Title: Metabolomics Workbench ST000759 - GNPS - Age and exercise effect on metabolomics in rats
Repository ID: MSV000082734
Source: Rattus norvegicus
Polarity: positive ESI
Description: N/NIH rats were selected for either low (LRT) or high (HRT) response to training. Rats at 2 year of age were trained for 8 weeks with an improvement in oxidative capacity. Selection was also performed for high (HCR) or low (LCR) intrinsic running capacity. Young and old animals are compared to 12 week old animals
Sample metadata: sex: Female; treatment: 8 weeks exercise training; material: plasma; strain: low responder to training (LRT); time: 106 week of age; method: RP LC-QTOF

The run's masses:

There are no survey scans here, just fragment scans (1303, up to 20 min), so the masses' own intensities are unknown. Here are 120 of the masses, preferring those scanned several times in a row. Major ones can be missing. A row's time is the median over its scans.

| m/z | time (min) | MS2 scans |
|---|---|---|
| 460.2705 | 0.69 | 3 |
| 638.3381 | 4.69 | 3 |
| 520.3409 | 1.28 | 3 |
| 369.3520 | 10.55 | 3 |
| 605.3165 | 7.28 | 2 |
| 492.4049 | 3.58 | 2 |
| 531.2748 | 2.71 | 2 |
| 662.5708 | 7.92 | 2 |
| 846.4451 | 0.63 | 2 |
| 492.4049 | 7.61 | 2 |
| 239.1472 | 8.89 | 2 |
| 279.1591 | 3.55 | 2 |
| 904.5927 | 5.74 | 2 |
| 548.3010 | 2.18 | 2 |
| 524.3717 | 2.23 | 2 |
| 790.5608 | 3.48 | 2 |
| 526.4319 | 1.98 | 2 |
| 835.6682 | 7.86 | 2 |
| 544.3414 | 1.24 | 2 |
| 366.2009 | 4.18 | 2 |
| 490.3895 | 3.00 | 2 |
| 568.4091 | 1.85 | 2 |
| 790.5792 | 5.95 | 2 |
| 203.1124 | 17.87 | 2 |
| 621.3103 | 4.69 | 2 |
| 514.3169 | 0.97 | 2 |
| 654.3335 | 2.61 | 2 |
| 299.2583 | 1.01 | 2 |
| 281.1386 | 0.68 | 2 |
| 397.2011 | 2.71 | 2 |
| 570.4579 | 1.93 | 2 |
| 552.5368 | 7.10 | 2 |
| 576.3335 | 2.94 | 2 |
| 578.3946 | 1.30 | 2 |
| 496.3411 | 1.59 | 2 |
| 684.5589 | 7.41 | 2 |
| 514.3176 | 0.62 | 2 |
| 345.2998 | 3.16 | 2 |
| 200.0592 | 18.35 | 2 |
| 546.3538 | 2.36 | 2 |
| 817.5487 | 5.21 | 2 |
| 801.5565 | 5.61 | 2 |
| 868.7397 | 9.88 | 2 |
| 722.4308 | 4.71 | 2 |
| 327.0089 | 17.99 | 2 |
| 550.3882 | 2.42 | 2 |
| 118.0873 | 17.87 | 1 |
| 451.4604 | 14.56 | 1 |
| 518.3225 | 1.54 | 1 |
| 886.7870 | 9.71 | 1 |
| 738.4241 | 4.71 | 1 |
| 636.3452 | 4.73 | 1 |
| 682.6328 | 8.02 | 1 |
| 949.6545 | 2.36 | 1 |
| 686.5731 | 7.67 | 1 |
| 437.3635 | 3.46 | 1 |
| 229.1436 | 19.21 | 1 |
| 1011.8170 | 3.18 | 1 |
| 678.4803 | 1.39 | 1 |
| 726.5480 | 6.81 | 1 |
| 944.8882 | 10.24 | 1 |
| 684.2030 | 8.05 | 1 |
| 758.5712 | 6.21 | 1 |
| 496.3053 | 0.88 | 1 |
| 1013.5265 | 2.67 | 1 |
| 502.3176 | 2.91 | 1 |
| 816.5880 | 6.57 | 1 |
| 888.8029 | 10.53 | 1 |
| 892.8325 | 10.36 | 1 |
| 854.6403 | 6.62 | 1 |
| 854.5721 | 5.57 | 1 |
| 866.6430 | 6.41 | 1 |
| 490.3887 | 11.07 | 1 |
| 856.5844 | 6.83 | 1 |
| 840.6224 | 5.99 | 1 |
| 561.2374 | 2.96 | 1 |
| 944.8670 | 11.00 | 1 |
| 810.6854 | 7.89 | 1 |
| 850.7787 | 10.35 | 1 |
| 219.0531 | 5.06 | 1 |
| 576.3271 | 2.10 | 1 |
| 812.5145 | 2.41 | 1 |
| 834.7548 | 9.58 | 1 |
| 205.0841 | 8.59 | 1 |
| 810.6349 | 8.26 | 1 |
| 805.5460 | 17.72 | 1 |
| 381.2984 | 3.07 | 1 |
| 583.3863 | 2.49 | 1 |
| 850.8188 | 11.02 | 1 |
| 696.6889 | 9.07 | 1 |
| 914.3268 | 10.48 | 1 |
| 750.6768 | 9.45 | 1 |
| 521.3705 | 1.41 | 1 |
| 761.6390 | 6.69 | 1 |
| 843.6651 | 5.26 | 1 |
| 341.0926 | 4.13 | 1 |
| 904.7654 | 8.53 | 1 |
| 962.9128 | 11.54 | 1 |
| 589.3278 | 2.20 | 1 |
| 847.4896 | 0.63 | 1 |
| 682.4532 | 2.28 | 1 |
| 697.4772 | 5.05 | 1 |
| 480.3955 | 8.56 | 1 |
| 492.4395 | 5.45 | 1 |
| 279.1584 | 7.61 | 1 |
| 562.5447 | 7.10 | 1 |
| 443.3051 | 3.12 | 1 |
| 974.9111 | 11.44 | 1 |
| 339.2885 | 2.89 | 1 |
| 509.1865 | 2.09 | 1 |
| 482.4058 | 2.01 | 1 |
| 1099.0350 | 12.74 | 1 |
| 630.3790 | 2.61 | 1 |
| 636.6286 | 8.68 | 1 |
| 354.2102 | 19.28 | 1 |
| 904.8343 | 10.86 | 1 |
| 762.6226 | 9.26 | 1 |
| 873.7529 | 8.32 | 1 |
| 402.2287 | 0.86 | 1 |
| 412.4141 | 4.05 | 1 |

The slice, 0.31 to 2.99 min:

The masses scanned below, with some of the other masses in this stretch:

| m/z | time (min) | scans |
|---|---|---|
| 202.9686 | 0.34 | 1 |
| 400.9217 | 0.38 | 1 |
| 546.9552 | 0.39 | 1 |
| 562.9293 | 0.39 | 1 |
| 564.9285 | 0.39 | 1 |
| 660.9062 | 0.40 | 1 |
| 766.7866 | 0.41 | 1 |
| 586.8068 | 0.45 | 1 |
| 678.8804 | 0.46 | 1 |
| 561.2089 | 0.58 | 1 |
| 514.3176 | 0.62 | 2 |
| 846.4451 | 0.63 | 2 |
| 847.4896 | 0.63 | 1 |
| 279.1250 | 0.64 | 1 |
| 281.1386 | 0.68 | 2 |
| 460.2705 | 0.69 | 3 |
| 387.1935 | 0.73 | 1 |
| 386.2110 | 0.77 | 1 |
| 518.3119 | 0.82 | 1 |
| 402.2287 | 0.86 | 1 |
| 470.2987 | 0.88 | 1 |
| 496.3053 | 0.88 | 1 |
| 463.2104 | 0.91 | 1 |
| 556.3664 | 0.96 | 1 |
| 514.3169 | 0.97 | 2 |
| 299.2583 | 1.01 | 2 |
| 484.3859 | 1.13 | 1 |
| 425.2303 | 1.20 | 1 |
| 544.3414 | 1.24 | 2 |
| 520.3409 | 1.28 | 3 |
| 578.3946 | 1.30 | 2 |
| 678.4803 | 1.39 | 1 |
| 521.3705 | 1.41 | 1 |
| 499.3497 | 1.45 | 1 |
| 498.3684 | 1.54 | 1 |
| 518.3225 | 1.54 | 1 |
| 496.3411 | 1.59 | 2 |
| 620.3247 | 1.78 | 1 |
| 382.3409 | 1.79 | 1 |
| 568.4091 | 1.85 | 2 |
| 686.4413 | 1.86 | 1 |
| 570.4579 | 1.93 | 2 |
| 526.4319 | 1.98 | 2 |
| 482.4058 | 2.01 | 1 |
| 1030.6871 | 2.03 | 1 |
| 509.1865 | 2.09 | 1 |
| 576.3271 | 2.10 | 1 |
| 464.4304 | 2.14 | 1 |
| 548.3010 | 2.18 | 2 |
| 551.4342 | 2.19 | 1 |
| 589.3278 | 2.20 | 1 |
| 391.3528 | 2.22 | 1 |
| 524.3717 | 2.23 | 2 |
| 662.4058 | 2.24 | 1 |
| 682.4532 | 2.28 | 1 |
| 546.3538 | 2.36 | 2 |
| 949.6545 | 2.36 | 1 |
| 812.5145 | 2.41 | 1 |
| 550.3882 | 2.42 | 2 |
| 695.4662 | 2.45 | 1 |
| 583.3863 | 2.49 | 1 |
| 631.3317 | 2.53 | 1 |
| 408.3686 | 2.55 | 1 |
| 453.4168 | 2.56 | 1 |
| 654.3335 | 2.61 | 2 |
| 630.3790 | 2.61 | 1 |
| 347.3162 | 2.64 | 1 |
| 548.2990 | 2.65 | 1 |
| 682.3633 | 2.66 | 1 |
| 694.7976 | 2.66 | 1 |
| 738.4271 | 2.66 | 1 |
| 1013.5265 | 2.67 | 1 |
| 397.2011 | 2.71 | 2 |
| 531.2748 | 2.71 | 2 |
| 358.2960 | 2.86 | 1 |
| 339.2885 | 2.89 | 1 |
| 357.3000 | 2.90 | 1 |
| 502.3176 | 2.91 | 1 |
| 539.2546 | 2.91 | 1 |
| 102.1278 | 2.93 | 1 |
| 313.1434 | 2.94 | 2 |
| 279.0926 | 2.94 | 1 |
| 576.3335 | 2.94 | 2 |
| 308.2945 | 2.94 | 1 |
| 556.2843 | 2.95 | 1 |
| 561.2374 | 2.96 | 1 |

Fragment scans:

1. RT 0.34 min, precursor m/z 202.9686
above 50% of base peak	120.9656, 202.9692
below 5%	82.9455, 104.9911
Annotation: Likely salt cluster ion: C2H6O6PNa2+. Estimated probability 0.97.

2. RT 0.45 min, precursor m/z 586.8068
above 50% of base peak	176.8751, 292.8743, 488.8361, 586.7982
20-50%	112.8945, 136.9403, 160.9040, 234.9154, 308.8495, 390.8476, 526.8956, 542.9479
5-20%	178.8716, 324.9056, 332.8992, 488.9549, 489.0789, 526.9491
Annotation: Reads as inorganic or metal-containing ion. Estimated probability 0.80.

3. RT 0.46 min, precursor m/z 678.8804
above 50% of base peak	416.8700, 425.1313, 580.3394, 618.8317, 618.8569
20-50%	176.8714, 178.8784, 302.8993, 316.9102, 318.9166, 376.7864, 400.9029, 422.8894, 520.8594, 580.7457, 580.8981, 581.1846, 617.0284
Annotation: Reads as inorganic or metal-containing ion. Estimated probability 0.65.

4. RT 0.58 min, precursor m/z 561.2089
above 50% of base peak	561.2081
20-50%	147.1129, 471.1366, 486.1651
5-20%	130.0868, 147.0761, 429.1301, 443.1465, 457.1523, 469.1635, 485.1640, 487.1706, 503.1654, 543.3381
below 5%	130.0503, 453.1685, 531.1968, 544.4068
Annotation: Fragments with one fitting formula: 147.1129 C6H15N2O2+, 147.0761 C5H11N2O3+, 130.0868 C6H12NO2+, 130.0503 C5H8NO3+.

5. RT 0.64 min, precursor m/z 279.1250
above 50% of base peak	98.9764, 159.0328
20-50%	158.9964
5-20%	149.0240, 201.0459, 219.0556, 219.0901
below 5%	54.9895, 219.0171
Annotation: Reads as metal adduct ion. Estimated probability 0.56.

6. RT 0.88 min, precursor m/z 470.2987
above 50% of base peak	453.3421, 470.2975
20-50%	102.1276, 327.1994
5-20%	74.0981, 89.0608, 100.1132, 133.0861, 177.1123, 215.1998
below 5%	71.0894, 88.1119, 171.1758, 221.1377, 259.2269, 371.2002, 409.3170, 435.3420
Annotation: Fragments with one fitting formula: 102.1276 C6H16N+, 100.1132 C6H14N+, 89.0608 C4H9O2+, 88.1119 C5H14N+.

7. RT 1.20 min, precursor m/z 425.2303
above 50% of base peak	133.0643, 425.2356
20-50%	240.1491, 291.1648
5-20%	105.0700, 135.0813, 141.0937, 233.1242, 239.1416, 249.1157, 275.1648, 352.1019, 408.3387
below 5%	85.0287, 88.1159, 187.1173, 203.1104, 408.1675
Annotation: Fragments with one fitting formula: 135.0813 C9H11O+, 105.0700 C8H9+, 85.0287 C4H5O2+.

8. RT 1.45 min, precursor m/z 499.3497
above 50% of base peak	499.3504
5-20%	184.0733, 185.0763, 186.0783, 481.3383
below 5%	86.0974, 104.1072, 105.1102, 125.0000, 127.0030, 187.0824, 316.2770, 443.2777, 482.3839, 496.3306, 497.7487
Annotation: Mass differences fit H2O to 481.3383. Fragments with one fitting formula: 127.0030 C5H3O4+, 104.1072 C5H14NO+, 86.0974 C5H12N+.

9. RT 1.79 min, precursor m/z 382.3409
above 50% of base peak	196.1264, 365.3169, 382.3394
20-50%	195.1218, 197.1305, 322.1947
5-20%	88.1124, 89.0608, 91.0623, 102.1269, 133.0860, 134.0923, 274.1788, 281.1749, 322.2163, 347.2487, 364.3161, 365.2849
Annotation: Fragments with one fitting formula: 89.0608 C4H9O2+, 88.1124 C5H14N+.

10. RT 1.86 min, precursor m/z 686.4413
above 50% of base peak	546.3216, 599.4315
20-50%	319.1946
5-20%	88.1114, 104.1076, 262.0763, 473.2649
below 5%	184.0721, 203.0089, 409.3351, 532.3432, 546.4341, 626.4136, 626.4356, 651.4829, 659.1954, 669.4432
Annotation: Fragments with one fitting formula: 104.1076 C5H14NO+. Formula candidates: C35H64N3O8S+ 0.21.

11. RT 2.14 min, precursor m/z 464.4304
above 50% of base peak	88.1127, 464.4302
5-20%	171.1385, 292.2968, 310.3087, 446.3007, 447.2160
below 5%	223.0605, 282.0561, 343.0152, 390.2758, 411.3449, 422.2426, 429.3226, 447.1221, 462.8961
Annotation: Fragments with one fitting formula: 171.1385 C10H19O2+, 88.1127 C5H14N+.

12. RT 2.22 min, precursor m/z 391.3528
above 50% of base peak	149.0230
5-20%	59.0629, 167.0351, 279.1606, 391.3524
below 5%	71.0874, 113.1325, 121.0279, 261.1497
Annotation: Ion formula C21H47N2O4+; adduct and structure open. Another ion of the same compound would help confirm this.

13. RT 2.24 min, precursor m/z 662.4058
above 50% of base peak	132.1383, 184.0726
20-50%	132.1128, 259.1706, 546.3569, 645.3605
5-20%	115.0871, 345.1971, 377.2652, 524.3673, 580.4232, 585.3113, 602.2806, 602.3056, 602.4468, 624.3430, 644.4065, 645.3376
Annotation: Fragments with one fitting formula: 132.1383 C7H18NO+, 132.1128 C5H14N3O+, 115.0871 C5H11N2O+.

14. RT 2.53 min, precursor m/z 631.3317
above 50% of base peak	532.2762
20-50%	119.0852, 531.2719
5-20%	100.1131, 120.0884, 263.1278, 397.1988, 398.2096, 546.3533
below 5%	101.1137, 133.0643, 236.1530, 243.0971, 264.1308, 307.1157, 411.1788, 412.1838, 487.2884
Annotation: Fragments with one fitting formula: 119.0852 C9H11+, 100.1131 C6H14N+.

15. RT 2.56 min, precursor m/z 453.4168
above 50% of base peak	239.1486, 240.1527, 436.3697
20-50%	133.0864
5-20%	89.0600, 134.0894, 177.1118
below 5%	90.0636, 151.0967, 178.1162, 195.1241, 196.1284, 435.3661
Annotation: Fragments with one fitting formula: 133.0864 C6H13O3+, 89.0600 C4H9O2+.

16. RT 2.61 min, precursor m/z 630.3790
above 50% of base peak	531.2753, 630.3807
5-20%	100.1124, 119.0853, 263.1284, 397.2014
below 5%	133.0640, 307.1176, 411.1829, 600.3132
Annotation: Fragments with one fitting formula: 119.0853 C9H11+, 100.1124 C6H14N+. Formula candidates: C39H52NO6+ 0.34.

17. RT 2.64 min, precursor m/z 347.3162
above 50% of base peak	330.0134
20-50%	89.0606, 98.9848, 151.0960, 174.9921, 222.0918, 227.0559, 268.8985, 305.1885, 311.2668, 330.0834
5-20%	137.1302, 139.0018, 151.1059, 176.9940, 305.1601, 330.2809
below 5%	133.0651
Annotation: Best ion formula, uncertain: C20H43O4+. A better scan would help confirm this.

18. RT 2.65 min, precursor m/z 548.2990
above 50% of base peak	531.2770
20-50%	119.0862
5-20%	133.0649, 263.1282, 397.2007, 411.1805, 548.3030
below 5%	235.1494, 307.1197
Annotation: Ion C33H42NO6+, likely [M+NH4]+ of C33H38O6; structure open. Estimated probability 0.90.
Assigned peaks: m/z 548.3030 precursor; m/z 531.2770 C33H39O6+ (NH3 lost); m/z 411.1805 C24H27O6+; m/z 397.2007 C24H29O5+; m/z 263.1282 C15H19O4+; m/z 133.0649 C9H9O+; m/z 119.0862 C9H11+

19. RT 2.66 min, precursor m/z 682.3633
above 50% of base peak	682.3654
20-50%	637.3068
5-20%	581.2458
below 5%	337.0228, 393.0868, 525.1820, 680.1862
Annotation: Mass differences fit C2H7N to 637.3068. Formula candidates: C31H56NO15+ 0.31.

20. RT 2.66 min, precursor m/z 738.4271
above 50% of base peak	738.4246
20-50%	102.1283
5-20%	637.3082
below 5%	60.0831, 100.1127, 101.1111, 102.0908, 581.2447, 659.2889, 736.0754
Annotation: Formula candidates: C35H64NO15+ 0.70. Assuming C35H64NO15+: fragments: 637.3082 C29H49O15+, 581.2447 C25H41O15+.

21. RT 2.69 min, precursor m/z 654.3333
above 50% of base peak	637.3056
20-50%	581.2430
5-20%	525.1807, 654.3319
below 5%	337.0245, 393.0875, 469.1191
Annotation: [M+NH4]+ of C33H50O8P2; best candidate, uncertain: CC(C)(C)c1ccc(OP2(=O)OCC3(CO2)COP(=O)(Oc2ccc(C(C)(C)C)cc2C(C)(C)C)OC3)c(C(C)(C)C)c1. Estimated probability 0.63.
Assigned peaks: m/z 654.3319 precursor; m/z 637.3056 C33H51O8P2+ (NH3 lost); m/z 581.2430 C29H43O8P2+ (C4H11N lost); m/z 525.1807 C25H35O8P2+; m/z 393.0875 C15H23O8P2+
Possible structures for C33H50O8P2 [M+NH4]+ (probability): CC(C)(C)c1ccc(OP2(=O)OCC3(CO2)COP(=O)(Oc2ccc(C(C)(C)C)cc2C(C)(C)C)OC3)c(C(C)(C)C)c1: 0.63; something else: 0.37

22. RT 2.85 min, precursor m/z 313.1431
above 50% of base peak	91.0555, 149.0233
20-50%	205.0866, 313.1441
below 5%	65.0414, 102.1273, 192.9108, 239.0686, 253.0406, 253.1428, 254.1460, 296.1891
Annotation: Best ion formula, uncertain: C19H21O4+. Another ion of the same compound would help confirm this. Estimated probability 0.56.
Assigned peaks: m/z 313.1441 precursor; m/z 205.0866 C12H13O3+; m/z 149.0233 C8H5O3+; m/z 91.0555 C7H7+

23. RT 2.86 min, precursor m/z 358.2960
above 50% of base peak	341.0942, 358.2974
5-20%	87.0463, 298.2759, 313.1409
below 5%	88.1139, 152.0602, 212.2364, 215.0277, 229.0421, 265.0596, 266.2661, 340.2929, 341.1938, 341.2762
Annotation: Best ion formula, uncertain: C20H40NO4+. The call may need more than this one scan.

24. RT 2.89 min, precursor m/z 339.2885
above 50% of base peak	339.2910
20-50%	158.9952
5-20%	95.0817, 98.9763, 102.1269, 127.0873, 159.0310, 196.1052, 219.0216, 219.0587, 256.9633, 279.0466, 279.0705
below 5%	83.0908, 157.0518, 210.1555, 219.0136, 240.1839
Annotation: Best ion formula, uncertain: C21H39O3+. A better scan would help confirm this.

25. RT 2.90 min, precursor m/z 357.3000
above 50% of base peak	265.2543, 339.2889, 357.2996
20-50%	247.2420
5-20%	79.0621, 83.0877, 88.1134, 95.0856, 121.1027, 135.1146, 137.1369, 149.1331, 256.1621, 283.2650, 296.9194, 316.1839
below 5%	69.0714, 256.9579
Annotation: Ion C21H41O4+, likely [M+H]+ of C21H40O4; structure open. A better scan would help confirm this. Estimated probability 0.92.
Assigned peaks: m/z 357.2996 precursor; m/z 339.2889 C21H39O3+ (H2O lost); m/z 283.2650 C18H35O2+ (C3H6O2 lost); m/z 265.2543 C18H33O+ (C3H8O3 lost); m/z 247.2420 C18H31+; m/z 149.1331 C11H17+; m/z 95.0856 C7H11+

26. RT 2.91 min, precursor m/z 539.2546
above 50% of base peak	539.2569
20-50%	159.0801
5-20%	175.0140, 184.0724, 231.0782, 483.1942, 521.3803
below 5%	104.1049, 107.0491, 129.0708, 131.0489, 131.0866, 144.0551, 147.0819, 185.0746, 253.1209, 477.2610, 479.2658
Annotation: Mass differences fit C4H8 to 483.1942. Fragments with one fitting formula: 131.0866 C10H11+.

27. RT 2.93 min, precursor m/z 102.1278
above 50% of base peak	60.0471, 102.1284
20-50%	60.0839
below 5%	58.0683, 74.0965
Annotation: Best ion formula, uncertain: C6H16N+.

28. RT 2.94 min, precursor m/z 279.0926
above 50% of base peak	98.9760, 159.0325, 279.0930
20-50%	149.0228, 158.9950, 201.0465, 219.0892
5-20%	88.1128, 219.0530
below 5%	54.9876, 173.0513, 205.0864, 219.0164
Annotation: Reads as metal adduct ion. Estimated probability 0.62.

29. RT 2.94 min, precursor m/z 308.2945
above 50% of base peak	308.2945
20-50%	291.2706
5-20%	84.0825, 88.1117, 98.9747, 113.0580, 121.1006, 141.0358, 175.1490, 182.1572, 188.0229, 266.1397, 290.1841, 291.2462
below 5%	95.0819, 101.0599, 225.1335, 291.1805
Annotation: Best ion formula, uncertain: C20H38NO+.

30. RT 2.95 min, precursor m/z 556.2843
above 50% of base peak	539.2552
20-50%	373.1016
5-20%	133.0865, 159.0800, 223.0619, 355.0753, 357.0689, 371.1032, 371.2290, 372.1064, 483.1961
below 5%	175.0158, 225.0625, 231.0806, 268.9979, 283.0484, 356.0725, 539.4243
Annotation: Fragments with one fitting formula: 133.0865 C6H13O3+.

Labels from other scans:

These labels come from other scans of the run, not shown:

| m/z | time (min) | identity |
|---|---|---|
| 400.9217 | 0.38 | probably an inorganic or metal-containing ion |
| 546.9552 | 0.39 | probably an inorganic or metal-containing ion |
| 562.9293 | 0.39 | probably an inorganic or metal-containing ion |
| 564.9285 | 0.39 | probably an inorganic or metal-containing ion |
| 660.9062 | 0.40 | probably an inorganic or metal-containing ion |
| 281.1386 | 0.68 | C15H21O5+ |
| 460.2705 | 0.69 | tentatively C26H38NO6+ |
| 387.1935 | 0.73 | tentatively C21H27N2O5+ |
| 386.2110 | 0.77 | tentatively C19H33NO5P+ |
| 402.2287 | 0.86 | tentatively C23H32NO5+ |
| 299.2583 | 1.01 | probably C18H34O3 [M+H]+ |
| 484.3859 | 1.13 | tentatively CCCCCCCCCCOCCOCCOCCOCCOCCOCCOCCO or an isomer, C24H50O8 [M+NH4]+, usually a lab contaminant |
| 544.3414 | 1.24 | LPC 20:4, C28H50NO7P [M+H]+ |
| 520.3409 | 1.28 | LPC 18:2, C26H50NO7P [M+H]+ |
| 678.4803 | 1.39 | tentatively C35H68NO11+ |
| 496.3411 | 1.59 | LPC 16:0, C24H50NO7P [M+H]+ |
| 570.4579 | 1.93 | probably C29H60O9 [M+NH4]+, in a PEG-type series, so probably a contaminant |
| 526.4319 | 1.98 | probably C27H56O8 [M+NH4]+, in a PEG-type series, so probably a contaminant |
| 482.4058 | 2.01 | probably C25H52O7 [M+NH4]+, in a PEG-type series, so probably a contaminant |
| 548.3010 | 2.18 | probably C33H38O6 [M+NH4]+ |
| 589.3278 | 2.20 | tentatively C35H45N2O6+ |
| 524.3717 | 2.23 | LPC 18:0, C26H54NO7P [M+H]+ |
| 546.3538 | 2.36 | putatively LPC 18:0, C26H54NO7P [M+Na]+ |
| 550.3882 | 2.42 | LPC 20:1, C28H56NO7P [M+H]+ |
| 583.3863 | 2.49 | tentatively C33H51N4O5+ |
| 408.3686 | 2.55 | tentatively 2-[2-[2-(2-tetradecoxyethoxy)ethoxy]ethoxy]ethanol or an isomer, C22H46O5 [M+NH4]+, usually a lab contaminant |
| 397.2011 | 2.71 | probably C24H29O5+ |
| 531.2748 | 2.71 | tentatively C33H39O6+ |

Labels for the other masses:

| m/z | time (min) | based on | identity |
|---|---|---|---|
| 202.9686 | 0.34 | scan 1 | probably a salt cluster ion |
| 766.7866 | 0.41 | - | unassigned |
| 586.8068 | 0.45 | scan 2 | probably an inorganic or metal-containing ion |
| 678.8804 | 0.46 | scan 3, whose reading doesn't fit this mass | unassigned |
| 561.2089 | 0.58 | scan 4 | unassigned |
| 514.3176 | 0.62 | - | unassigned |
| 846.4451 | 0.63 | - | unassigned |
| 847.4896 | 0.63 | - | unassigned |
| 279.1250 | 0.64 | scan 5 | probably a metal adduct ion |
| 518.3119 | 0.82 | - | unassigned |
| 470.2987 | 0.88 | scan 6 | unassigned |
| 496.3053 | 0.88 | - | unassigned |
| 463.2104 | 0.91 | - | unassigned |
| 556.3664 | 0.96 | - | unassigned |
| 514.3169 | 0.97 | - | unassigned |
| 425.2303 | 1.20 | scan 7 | unassigned |
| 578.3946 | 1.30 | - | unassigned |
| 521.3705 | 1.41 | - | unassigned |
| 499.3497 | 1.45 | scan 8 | unassigned |
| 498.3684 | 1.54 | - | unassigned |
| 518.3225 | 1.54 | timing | probably [M+Na]+ of the molecule that gives 496.3411 (LPC 16:0) |
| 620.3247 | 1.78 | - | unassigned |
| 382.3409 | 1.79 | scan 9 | unassigned |
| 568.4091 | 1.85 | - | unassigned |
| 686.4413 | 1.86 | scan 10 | unassigned |
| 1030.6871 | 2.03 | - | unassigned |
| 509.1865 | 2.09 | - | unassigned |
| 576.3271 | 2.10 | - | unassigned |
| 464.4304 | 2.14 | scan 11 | unassigned |
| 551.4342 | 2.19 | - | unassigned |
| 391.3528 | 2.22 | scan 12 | probably C21H47N2O4+ |
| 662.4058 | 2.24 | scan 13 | unassigned |
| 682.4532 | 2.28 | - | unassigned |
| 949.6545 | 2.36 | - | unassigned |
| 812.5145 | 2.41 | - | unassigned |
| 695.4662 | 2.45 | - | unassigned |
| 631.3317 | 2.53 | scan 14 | unassigned |
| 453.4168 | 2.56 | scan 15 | unassigned |
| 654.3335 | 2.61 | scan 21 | tentatively CC(C)(C)c1ccc(OP2(=O)OCC3(CO2)COP(=O)(Oc2ccc(C(C)(C)C)cc2C(C)(C)C)OC3)c(C(C)(C)C)c1, C33H50O8P2 [M+NH4]+, usually a lab contaminant |
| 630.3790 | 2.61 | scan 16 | unassigned |
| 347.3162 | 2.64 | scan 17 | tentatively C20H43O4+ |
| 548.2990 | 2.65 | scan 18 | probably C33H38O6 [M+NH4]+ |
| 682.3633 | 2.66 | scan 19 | unassigned |
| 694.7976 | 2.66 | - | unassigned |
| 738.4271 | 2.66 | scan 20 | unassigned |
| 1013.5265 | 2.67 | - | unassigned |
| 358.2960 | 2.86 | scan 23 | tentatively C20H40NO4+ |
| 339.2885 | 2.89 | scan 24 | tentatively C21H39O3+ |
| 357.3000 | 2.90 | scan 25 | probably C21H40O4 [M+H]+ |
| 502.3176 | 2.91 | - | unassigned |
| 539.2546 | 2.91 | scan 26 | unassigned |
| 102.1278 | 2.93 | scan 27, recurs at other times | tentatively C6H16N+ (perhaps background, or a peak's tail) |
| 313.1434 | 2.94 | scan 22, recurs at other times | tentatively C19H21O4+ (perhaps background, or a peak's tail) |
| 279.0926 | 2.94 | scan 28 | probably a metal adduct ion |
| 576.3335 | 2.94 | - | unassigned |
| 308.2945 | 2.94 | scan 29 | tentatively C20H38NO+ |
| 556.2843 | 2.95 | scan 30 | unassigned |
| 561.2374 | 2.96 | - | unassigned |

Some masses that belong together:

- At 1.59 min, 2 masses probably come from one molecule, LPC 16:0 (C24H50NO7P): 496.3411 [M+H]+ and 518.3225 [M+Na]+.